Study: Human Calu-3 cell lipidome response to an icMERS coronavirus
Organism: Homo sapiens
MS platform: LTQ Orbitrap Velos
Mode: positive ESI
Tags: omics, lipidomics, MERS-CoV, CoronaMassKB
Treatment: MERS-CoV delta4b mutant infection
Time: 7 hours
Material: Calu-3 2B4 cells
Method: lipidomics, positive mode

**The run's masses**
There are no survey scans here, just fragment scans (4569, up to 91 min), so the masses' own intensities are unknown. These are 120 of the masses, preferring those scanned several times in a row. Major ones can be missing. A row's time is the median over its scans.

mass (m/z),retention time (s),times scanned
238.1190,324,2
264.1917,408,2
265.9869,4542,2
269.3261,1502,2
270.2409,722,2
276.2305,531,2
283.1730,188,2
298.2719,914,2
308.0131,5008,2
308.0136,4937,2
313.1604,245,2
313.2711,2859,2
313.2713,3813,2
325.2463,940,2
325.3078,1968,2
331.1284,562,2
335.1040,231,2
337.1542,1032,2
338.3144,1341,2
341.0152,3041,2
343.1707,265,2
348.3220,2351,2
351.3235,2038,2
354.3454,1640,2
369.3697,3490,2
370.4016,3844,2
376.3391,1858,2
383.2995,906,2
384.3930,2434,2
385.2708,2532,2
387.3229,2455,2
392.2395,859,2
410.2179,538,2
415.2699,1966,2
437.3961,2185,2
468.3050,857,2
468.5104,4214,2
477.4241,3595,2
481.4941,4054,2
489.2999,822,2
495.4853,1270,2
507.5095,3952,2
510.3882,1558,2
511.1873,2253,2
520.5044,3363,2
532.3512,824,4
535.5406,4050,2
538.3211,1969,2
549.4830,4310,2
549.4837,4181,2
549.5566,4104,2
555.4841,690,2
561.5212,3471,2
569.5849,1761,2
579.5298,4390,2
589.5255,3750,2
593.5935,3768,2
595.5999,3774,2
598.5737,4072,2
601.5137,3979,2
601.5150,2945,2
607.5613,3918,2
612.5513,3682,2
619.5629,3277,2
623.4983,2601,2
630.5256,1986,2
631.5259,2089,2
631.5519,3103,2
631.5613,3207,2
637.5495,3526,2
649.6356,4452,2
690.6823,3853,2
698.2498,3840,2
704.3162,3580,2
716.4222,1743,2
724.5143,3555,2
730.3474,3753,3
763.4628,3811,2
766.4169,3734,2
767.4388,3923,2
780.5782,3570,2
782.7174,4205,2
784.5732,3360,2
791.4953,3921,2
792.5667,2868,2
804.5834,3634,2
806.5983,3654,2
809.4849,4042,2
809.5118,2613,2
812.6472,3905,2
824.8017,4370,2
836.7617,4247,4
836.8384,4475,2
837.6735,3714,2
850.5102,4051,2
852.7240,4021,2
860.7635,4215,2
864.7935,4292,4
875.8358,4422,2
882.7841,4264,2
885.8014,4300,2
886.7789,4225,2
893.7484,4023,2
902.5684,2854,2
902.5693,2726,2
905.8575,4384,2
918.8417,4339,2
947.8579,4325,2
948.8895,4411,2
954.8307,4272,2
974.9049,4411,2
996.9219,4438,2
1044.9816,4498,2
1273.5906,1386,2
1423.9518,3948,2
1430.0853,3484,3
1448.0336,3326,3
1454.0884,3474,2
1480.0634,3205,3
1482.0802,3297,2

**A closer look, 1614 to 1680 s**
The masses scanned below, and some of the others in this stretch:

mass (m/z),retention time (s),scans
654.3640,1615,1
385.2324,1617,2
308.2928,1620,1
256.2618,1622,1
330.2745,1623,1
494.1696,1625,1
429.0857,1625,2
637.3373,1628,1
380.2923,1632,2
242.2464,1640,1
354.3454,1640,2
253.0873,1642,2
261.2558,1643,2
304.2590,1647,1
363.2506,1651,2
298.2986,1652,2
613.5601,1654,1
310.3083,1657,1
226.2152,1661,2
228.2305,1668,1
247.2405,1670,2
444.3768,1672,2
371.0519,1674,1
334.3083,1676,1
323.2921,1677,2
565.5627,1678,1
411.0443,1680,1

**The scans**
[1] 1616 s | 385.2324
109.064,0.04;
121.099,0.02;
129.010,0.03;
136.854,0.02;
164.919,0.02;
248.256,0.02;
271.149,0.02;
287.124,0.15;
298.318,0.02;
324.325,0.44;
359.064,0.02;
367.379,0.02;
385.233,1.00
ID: Tentative composition C22H34NaO4+. A better scan would help confirm this.

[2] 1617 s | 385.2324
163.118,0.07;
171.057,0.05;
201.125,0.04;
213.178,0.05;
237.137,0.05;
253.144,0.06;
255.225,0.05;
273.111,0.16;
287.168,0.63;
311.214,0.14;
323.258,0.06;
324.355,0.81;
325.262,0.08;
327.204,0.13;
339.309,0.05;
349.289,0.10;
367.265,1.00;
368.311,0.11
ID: Composition C22H34NaO4+; not identified further. A better scan would help confirm this.

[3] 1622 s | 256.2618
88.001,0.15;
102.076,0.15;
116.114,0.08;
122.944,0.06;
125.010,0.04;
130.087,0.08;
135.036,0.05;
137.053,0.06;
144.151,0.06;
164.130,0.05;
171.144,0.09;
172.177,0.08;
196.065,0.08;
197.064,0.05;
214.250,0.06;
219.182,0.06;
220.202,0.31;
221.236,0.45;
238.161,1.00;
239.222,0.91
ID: Tentative composition C16H34NO+. A better scan would help confirm this. Much of the strong signal is not assigned to this ion.

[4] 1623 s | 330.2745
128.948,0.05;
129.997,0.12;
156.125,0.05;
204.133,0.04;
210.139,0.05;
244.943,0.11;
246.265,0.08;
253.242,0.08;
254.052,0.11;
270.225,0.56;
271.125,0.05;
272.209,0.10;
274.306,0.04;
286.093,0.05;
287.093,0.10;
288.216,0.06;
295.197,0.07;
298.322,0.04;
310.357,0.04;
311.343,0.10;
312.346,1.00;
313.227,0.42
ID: Composition C20H37NNaO+; not identified further. Another ion of the same compound would help confirm this.

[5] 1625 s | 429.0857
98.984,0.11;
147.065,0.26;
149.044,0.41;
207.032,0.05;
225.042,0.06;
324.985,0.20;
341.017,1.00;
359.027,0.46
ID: Reads as siloxane background ion.

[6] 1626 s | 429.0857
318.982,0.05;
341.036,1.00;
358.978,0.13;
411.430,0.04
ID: Reads as siloxane background ion. A better scan would help confirm this.

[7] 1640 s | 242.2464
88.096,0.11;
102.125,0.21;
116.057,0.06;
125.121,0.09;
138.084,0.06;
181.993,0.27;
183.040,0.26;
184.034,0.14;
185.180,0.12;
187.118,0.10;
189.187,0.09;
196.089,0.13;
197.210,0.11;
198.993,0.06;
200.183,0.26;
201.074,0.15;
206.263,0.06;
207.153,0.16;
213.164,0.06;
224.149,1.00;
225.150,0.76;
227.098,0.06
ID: Composition C15H32NO+; not identified further. A better scan would help confirm this. Much of the strong signal is not assigned to this ion.

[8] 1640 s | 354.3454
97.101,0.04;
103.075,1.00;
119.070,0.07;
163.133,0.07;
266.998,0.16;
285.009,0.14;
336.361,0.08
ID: Low-mass fragments fit 119.070 C5H11O3+, 103.075 C5H11O2+. Formula: undetermined. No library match.

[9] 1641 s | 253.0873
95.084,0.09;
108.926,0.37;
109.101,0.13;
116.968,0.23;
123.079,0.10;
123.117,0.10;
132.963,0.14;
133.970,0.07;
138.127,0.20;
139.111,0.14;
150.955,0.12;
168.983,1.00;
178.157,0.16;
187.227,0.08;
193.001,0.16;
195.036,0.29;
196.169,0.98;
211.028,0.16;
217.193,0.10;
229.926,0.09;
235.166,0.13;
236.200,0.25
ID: Low-mass fragments fit 139.111 C9H15O+, 123.117 C9H15+, 109.101 C8H13+. Formula: undetermined. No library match.

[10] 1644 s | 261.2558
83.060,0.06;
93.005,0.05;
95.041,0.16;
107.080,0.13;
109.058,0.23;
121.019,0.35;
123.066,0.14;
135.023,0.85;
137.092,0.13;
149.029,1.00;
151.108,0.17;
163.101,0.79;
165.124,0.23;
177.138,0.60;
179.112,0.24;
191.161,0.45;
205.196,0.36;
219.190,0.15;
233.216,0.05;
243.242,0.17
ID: Composition C19H33+; not identified further. A better scan would help confirm this. Much of the strong signal is not assigned to this ion.

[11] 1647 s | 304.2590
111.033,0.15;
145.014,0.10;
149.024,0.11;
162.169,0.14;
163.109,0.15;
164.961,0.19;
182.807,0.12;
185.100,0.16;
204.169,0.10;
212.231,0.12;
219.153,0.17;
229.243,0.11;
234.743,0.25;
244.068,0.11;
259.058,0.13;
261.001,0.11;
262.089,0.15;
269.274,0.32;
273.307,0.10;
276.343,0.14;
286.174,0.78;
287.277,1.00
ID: Composition C18H35NNaO+; not identified further. Another ion of the same compound would help confirm this.

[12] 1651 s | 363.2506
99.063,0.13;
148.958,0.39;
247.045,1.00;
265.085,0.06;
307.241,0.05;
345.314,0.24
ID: Composition C22H35O4+; not identified further. A better scan would help confirm this. Much of the strong signal is not assigned to this ion.

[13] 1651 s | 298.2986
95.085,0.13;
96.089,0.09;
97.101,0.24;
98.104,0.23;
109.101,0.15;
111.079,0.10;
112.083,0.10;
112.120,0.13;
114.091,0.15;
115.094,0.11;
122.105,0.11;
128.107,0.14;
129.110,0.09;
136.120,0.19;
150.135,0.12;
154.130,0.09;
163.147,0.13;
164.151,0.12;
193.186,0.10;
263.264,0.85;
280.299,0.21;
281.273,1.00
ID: Neutral losses: NH3 to 281.273, H2O + NH3 to 263.264. Low-mass fragments fit 97.101 C7H13+, 95.085 C7H11+. Formula: undetermined. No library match.

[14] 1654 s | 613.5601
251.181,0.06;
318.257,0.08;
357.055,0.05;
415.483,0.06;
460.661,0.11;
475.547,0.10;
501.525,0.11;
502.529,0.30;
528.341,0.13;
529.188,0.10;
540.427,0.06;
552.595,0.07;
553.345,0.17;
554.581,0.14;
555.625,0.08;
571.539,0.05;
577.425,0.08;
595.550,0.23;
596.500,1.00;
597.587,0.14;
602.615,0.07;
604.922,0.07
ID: Tentative composition C38H74N2NaO2+. Another ion of the same compound would help confirm this. Much of the strong signal is not assigned to this ion.

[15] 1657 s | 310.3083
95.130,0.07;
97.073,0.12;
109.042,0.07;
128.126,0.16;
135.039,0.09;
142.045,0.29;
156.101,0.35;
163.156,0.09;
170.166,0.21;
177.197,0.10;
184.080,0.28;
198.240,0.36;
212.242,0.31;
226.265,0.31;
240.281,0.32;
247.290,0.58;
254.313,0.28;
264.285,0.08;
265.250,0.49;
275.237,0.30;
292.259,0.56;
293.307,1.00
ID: Tentative composition C20H40NO+. Much of the strong signal is not assigned to this ion.

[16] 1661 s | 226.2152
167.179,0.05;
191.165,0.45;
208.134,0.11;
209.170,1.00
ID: Composition C14H28NO+; not identified further. A better scan would help confirm this. Much of the strong signal is not assigned to this ion.

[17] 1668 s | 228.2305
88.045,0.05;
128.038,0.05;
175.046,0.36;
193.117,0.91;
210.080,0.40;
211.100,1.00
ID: Tentative composition C14H30NO+. A better scan would help confirm this. Much of the strong signal is not assigned to this ion.

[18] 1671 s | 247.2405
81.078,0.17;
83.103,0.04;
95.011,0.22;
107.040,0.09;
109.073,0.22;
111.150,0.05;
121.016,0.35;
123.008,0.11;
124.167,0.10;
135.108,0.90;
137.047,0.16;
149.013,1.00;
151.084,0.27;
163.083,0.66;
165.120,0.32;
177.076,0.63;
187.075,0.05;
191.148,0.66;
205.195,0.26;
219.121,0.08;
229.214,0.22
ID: Composition C18H31+; not identified further. A better scan would help confirm this. Much of the strong signal is not assigned to this ion.

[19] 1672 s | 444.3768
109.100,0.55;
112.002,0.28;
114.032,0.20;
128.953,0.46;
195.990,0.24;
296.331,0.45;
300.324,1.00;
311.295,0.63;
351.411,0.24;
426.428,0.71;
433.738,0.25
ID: Low-mass fragments fit 112.002 C4H2NO3+, 109.100 C8H13+. Formula: undetermined. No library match.

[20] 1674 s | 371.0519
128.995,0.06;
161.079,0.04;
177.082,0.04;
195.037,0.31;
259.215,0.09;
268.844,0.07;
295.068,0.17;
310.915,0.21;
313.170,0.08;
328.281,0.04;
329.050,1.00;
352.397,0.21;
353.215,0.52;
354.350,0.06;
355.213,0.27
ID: Reads as metal adduct ion. A better scan would help confirm this.

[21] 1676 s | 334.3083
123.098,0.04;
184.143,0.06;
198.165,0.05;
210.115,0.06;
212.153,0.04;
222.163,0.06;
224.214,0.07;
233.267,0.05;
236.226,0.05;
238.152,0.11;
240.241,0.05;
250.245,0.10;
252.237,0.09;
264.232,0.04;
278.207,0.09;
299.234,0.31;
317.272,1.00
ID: Tentative composition C22H40NO+. A better scan would help confirm this.

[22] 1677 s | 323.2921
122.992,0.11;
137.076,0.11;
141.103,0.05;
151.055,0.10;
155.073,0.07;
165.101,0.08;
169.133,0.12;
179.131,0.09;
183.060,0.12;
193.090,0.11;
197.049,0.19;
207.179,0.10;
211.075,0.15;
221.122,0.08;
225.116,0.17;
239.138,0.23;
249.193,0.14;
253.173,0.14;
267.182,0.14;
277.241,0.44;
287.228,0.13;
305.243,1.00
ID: Composition C21H39O2+; not identified further. A better scan would help confirm this. Much of the strong signal is not assigned to this ion.

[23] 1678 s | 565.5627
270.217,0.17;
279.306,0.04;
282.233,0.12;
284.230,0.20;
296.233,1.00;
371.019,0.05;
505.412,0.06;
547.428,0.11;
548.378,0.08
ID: Composition C36H73N2O2+; not identified further. A better scan would help confirm this. Much of the strong signal is not assigned to this ion.

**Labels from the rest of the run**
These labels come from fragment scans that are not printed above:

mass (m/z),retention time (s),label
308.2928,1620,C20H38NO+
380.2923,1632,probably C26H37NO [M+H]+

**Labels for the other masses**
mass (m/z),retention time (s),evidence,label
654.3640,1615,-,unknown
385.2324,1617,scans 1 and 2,tentatively C22H34NaO4+
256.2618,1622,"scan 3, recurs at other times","tentatively C16H34NO+ (the spectrum may be mixed) (perhaps background, or a peak's tail)"
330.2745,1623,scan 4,probably C20H37NNaO+
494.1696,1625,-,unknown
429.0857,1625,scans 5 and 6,probably a siloxane background ion
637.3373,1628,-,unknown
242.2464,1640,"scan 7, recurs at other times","probably C15H32NO+ (the spectrum may be mixed) (perhaps background, or a peak's tail)"
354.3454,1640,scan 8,unknown
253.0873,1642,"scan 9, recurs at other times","unknown (perhaps background, or a peak's tail)"
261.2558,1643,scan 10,probably C19H33+ (the spectrum may be mixed)
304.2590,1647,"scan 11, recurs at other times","probably C18H35NNaO+ (perhaps background, or a peak's tail)"
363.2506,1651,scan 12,probably C22H35O4+ (the spectrum may be mixed)
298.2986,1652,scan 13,unknown
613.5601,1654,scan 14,tentatively C38H74N2NaO2+ (the spectrum may be mixed)
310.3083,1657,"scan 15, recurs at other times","tentatively C20H40NO+ (the spectrum may be mixed) (perhaps background, or a peak's tail)"
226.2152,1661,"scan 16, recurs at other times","probably C14H28NO+ (the spectrum may be mixed) (perhaps background, or a peak's tail)"
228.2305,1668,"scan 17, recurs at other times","tentatively C14H30NO+ (the spectrum may be mixed) (perhaps background, or a peak's tail)"
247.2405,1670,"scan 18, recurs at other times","probably C18H31+ (the spectrum may be mixed) (perhaps background, or a peak's tail)"
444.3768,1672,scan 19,unknown
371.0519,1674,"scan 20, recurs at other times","probably a metal adduct ion (perhaps background, or a peak's tail)"
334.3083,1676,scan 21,tentatively C22H40NO+
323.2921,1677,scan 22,probably C21H39O2+ (the spectrum may be mixed)
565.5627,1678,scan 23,probably C36H73N2O2+ (the spectrum may be mixed)
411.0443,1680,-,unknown